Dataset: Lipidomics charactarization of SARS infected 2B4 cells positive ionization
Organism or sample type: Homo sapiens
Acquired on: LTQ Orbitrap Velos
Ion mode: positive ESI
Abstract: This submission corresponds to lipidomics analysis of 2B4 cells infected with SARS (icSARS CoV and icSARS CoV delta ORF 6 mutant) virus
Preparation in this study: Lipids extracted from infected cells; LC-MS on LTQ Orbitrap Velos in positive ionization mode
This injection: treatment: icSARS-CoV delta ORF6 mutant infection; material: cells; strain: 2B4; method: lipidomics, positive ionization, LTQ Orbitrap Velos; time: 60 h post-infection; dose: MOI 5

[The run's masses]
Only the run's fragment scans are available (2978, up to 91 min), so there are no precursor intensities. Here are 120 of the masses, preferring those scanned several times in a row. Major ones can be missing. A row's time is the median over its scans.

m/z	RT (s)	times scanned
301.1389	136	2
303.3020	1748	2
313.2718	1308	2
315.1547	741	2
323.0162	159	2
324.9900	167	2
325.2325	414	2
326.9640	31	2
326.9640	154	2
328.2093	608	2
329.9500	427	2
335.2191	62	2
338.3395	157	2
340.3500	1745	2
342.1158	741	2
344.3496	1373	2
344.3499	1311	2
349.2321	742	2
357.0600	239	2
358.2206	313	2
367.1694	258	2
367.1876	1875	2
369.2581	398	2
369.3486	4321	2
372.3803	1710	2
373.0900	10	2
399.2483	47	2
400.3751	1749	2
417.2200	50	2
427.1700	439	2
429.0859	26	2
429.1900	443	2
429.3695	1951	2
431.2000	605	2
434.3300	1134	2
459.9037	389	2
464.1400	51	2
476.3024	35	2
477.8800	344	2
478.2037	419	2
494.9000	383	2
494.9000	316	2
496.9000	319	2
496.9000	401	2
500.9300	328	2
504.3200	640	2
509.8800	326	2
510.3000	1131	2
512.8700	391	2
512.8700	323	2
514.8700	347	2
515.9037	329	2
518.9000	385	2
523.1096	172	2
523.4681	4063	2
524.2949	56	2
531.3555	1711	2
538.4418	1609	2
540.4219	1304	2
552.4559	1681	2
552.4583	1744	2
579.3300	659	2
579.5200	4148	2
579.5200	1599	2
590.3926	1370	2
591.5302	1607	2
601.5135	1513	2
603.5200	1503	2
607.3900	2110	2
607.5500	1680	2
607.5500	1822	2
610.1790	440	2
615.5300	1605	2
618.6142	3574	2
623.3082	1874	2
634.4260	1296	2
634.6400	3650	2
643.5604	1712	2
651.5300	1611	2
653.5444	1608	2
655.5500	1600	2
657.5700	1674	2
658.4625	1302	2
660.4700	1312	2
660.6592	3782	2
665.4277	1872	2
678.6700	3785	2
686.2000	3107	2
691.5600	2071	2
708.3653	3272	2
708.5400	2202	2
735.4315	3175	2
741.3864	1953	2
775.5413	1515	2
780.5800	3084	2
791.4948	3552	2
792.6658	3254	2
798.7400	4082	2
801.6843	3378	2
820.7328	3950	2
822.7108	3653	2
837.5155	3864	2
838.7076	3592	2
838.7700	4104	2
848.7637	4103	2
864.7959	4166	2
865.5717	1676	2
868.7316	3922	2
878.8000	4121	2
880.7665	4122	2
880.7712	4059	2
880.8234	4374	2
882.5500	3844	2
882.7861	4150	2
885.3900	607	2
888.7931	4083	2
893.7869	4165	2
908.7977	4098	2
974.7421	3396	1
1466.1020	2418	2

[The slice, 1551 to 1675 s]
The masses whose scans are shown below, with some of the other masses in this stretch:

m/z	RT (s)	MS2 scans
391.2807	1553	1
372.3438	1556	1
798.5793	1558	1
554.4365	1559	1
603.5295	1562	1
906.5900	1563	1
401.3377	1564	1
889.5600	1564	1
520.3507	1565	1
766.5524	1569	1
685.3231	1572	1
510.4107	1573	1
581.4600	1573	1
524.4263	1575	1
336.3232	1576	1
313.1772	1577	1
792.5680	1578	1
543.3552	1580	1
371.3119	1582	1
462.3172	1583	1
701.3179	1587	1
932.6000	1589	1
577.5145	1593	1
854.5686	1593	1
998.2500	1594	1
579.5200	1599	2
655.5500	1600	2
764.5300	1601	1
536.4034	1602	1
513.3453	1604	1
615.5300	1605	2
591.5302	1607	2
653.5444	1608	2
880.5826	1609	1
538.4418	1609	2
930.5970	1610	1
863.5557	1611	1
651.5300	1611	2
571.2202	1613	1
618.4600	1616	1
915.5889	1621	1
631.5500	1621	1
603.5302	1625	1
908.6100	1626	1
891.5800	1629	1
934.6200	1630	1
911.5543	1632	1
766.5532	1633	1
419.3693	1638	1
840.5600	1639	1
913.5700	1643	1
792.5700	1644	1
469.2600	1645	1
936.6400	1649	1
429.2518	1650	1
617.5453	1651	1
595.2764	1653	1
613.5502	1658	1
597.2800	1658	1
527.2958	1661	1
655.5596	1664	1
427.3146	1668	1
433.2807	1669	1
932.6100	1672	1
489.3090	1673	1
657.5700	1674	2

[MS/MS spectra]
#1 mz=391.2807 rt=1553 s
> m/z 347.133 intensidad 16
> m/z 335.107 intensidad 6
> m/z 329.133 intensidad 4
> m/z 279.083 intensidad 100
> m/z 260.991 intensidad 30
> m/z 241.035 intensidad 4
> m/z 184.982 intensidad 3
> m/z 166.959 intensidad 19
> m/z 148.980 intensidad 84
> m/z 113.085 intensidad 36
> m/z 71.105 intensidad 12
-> Ion formula probably C24H39O4+. A better scan would help confirm this. Some main peaks are unassigned, so the spectrum may be mixed.

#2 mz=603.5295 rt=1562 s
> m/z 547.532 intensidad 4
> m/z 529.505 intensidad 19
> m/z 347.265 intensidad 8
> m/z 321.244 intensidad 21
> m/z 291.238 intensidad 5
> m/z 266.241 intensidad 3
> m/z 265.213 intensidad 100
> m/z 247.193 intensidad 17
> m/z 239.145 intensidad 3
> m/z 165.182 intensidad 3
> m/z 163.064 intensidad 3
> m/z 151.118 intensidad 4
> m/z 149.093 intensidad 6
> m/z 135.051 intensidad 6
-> Ion formula probably C39H71O4+.

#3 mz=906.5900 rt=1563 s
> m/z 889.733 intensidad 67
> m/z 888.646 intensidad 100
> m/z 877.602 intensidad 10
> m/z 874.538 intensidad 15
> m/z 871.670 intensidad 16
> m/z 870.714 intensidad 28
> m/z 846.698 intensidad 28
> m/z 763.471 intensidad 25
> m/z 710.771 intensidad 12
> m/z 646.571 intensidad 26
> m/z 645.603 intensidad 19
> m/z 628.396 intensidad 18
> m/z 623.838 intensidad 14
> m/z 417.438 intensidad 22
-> Ion formula probably C47H87NO13P+. What was isolated is the M+2 isotope of that ion.

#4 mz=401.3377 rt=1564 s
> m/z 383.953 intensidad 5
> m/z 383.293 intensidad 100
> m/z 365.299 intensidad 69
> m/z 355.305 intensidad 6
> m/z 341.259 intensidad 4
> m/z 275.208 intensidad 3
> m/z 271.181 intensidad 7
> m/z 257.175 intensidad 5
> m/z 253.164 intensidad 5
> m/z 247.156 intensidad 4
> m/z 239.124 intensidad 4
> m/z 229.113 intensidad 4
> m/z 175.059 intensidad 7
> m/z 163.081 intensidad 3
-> The ion is C27H45O2+. A better scan would help confirm this. Some main peaks are unassigned, so the spectrum may be mixed.

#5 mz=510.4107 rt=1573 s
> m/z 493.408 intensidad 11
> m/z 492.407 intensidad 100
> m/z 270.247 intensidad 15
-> Ion formula probably C30H56NO5+. A better scan would help confirm this.

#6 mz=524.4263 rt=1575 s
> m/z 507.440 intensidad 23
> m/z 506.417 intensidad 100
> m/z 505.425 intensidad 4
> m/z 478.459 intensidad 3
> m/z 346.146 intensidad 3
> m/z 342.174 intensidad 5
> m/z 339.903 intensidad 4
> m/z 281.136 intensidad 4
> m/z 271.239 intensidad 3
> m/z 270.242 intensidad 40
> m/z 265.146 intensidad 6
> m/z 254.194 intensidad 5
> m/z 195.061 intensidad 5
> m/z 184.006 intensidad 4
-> Ion formula probably C31H58NO5+. A better scan would help confirm this.
Peak formulas, by exact mass: 281.136: C15H21O5+ | 506.417: C31H56NO4+

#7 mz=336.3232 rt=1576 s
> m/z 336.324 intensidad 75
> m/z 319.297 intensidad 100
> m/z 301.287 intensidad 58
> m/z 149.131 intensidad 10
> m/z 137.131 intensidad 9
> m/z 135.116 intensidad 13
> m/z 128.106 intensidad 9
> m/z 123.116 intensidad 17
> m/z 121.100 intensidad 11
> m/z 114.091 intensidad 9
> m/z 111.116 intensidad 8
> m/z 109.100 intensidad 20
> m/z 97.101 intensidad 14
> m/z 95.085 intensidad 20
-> The ion is C22H42NO+.
Peak formulas, by exact mass: 95.085: C7H11+ | 97.101: C7H13+ | 109.100: C8H13+ | 111.116: C8H15+ | 114.091: C6H12NO+ | 121.100: C9H13+ | 123.116: C9H15+ | 128.106: C7H14NO+ | 135.116: C10H15+ | 137.131: C10H17+ | 149.131: C11H17+ | 301.287: C22H37+ | 319.297: C22H39O+ | 336.324: precursor

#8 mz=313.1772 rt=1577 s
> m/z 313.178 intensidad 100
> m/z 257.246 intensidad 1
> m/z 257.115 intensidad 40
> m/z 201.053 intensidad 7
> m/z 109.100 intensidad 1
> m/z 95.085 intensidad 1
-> The ion is C20H25O3+.
Peak formulas, by exact mass: 201.053: C12H9O3+ | 257.115: C16H17O3+ | 313.178: precursor

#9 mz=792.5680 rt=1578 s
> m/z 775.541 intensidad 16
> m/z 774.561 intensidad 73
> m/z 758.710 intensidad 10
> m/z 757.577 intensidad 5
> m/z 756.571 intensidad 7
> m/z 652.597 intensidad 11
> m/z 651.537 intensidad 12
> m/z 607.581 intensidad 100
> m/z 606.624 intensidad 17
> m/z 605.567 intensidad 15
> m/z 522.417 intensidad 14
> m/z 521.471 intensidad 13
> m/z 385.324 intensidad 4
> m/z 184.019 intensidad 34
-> Ion formula probably C42H83NO10P+. A better scan would help confirm this.

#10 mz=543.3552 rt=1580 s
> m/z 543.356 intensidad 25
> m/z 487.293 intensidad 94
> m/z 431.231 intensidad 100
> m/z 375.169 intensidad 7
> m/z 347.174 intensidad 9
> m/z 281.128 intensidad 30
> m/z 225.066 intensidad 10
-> Likely formula C33H51O4P ([M+H]+, ion C33H52O4P+).
Peak formulas, by exact mass: 225.066: C11H14O3P+ | 281.128: C15H22O3P+ | 347.174: C20H28O3P+ | 375.169: C21H28O4P+ | 431.231: C25H36O4P+ | 487.293: C29H44O4P+ | 543.356: precursor

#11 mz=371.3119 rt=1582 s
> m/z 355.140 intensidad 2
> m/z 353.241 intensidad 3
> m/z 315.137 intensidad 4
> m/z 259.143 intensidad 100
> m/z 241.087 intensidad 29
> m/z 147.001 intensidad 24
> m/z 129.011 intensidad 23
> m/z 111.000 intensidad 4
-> Ion formula probably C22H43O4+. A better scan would help confirm this. Some main peaks are unassigned, so the spectrum may be mixed.

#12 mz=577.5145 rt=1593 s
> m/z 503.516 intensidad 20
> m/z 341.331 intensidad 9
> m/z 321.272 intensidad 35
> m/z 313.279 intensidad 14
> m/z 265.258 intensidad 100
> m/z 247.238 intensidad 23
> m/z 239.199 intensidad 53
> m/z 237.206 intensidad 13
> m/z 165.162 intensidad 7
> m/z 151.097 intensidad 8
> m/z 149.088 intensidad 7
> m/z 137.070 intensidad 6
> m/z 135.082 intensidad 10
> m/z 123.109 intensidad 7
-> Ion formula probably C37H69O4+.

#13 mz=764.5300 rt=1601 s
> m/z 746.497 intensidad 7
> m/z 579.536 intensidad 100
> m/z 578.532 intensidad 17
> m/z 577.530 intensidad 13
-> Ion formula probably C40H77NO10P+. What was isolated is the M+2 isotope of that ion.

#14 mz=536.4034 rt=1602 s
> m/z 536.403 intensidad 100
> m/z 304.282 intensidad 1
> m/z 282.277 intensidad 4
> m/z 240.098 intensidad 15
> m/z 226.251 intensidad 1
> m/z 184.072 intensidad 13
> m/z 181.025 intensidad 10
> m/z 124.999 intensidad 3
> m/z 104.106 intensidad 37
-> Likely formula C28H58NO6P ([M+H]+, ion C28H59NO6P+). Likely class: Glycerophospholipids.
Peak formulas, by exact mass: 104.106: C5H14NO+ | 124.999: C2H6O4P+ | 181.025: C5H10O5P+ | 184.072: C5H15NO4P+ | 240.098: C8H19NO5P+ | 282.277: C18H36NO+ | 536.403: precursor

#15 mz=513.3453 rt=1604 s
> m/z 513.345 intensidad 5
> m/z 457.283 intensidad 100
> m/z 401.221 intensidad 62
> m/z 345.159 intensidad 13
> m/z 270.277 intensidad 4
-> Ion formula probably C32H50O3P+.
Candidates for C32H49O3P [M+H]+, with the chance of each: 0.12 CC(C)COp1oc2c(C(C)(C)C)cc(C(C)(C)C)cc2c2cc(C(C)(C)C)cc(C(C)(C)C)c2o1 | 0.08 CCCCOp1oc2c(C(C)(C)C)cc(C(C)(C)C)cc2c2cc(C(C)(C)C)cc(C(C)(C)C)c2o1 (in silico) | 0.04 CC(C)COp1oc2c(CC(C)C)cc(CC(C)C)cc2c2cc(CC(C)C)cc(CC(C)C)c2o1 | 0.76 other
Peak formulas, by exact mass: 345.159: C20H26O3P+ | 401.221: C24H34O3P+ | 457.283: C28H42O3P+ | 513.345: precursor

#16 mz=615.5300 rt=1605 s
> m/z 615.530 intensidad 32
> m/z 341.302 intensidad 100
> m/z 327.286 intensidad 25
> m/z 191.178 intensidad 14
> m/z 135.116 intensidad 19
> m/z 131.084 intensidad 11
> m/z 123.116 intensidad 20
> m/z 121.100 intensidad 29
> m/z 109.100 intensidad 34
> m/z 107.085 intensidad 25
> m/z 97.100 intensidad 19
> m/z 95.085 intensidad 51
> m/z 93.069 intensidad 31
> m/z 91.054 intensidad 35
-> Ion formula probably C40H71O4+. Likely class: Glycerolipids.
Peak formulas, by exact mass: 91.054: C7H7+ | 93.069: C7H9+ | 95.085: C7H11+ | 97.100: C7H13+ | 107.085: C8H11+ | 109.100: C8H13+ | 121.100: C9H13+ | 123.116: C9H15+ | 131.084: C10H11+ | 135.116: C10H15+ | 191.178: C14H23+ | 327.286: C20H39O3+ | 341.302: C21H41O3+ | 615.530: precursor

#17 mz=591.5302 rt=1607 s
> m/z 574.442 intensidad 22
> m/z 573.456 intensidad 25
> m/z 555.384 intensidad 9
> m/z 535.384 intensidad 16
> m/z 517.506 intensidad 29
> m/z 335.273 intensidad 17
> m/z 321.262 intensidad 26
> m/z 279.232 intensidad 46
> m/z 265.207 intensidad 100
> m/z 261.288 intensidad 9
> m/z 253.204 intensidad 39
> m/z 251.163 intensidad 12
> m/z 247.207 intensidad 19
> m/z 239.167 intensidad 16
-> The ion is C38H71O4+. A better scan would help confirm this.

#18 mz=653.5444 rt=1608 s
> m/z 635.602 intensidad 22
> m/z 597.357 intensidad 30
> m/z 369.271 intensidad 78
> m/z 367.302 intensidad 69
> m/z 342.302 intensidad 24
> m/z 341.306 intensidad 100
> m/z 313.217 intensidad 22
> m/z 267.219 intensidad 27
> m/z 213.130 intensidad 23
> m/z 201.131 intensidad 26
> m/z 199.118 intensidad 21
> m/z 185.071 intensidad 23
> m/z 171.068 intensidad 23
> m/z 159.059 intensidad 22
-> The ion is C43H73O4+. A better scan would help confirm this. Some main peaks are unassigned, so the spectrum may be mixed.

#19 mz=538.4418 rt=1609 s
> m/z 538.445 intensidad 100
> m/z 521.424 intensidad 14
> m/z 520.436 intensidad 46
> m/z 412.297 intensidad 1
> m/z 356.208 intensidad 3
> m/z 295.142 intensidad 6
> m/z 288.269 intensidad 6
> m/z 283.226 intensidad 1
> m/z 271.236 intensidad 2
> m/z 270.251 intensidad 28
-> Ion formula probably C32H60NO5+.

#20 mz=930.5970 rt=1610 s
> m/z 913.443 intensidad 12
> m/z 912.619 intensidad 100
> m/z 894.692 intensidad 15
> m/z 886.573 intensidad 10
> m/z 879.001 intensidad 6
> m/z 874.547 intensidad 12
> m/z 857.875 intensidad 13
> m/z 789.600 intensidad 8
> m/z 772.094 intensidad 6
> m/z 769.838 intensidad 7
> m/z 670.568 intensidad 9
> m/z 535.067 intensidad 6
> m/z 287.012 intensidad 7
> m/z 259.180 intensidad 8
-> Ion formula probably C49H89NO13P+. A better scan would help confirm this. Some main peaks are unassigned, so the spectrum may be mixed.

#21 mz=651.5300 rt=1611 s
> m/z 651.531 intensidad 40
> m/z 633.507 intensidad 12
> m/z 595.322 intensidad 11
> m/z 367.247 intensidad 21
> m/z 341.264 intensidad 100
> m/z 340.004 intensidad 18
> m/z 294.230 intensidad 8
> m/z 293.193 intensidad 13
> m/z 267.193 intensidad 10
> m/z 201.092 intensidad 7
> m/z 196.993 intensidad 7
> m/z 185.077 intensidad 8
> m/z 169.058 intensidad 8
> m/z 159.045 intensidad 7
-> The ion is C43H71O4+. A better scan would help confirm this. Some main peaks are unassigned, so the spectrum may be mixed.

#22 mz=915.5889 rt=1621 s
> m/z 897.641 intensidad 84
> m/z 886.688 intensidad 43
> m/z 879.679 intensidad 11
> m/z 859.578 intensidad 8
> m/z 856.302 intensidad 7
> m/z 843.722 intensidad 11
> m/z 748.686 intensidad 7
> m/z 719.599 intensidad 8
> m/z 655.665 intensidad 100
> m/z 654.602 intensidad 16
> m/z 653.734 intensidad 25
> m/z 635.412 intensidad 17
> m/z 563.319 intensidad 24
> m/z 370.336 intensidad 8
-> Ion formula probably C49H88O13P+. A better scan would help confirm this. Some main peaks are unassigned, so the spectrum may be mixed.

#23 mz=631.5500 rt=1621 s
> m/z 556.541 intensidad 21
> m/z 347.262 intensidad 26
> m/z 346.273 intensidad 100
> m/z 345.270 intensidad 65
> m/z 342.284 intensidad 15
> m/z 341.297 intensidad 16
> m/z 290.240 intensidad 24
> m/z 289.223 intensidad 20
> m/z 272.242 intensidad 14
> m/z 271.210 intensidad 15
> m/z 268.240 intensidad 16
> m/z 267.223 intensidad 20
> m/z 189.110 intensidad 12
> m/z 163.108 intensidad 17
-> Not annotated.

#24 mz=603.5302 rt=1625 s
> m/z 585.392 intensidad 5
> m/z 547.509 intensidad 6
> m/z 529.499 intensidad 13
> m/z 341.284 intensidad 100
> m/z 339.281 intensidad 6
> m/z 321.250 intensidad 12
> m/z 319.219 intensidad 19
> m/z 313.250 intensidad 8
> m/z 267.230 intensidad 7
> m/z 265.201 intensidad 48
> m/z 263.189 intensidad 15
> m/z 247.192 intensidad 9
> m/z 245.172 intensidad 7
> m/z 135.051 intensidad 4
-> Ion formula probably C39H71O4+. Some main peaks are unassigned, so the spectrum may be mixed.

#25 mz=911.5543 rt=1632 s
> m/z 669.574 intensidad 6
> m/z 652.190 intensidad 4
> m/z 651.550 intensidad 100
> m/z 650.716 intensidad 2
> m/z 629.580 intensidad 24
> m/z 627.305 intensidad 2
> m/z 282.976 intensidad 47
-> Probably PI 38:3, C47H85O13P, as [M+Na]+. A better scan would help confirm this.

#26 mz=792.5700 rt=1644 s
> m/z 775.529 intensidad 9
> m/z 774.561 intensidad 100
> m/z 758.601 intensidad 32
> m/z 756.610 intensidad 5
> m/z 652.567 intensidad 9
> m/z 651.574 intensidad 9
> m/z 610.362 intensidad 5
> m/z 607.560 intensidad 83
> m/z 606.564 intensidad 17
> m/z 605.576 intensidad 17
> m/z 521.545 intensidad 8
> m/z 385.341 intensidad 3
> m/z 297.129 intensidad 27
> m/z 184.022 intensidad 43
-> PS 36:0, C42H82NO10P, [M+H]+; phosphatidylserine by its class-specific fragments. Sum composition; the individual chains are not resolved.
Peak formulas, by exact mass: 607.560: C39H75O4+ | 774.561: C42H81NO9P+

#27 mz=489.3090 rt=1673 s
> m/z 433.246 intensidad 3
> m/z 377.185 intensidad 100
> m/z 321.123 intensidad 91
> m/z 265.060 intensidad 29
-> Likely formula C29H45O4P ([M+H]+, ion C29H46O4P+). Likely class: Organic phosphoric acids and derivatives.
Peak formulas, by exact mass: 265.060: C13H14O4P+ | 321.123: C17H22O4P+ | 377.185: C21H30O4P+

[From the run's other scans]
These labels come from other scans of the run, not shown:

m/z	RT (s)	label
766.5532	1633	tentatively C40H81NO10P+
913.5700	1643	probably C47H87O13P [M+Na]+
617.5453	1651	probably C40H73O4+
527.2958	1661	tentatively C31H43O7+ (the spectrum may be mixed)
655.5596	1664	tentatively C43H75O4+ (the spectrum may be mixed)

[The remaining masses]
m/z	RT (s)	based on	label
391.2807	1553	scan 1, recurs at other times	tentatively C24H39O4+ (the spectrum may be mixed) (perhaps background, or a peak's tail)
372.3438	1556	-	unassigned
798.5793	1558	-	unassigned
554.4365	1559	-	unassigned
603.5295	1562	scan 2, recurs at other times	tentatively C39H71O4+ (perhaps background, or a peak's tail)
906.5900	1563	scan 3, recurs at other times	perhaps an isotope peak of C47H87NO13P+ (perhaps background, or a peak's tail)
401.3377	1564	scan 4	probably C27H45O2+ (the spectrum may be mixed)
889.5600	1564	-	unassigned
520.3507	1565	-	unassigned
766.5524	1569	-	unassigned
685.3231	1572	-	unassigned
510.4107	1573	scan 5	tentatively C30H56NO5+
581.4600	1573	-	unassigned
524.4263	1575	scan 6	tentatively C31H58NO5+
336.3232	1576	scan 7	C22H42NO+
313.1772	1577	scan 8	C20H25O3+
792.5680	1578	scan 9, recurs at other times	tentatively C42H83NO10P+ (perhaps background, or a peak's tail)
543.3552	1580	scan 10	probably C33H51O4P [M+H]+
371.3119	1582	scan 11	tentatively C22H43O4+ (the spectrum may be mixed)
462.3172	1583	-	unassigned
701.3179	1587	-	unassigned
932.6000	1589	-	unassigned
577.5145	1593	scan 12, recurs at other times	tentatively C37H69O4+ (perhaps background, or a peak's tail)
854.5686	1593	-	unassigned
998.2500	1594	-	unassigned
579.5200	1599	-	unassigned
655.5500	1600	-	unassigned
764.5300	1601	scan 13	perhaps an isotope peak of C40H77NO10P+
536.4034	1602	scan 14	probably C28H58NO6P [M+H]+
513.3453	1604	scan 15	tentatively C32H50O3P+
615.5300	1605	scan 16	tentatively C40H71O4+
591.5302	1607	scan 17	probably C38H71O4+
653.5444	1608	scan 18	probably C43H73O4+ (the spectrum may be mixed)
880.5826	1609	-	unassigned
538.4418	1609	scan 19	tentatively C32H60NO5+
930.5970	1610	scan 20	tentatively C49H89NO13P+ (the spectrum may be mixed)
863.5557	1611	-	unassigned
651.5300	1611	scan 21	probably C43H71O4+ (the spectrum may be mixed)
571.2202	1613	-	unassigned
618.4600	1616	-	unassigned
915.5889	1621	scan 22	tentatively C49H88O13P+ (the spectrum may be mixed)
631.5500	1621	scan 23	unassigned
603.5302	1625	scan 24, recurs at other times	tentatively C39H71O4+ (the spectrum may be mixed) (perhaps background, or a peak's tail)
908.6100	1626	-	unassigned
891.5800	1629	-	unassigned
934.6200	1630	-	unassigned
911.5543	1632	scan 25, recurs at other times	likely PI 38:3, C47H85O13P [M+Na]+ (perhaps background, or a peak's tail)
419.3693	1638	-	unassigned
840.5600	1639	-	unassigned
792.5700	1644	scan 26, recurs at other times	PS 36:0, C42H82NO10P [M+H]+ (perhaps background, or a peak's tail)
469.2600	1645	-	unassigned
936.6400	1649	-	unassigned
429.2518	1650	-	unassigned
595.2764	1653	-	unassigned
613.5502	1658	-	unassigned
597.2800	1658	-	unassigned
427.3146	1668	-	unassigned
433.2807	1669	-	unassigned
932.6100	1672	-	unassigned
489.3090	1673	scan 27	probably C29H45O4P [M+H]+
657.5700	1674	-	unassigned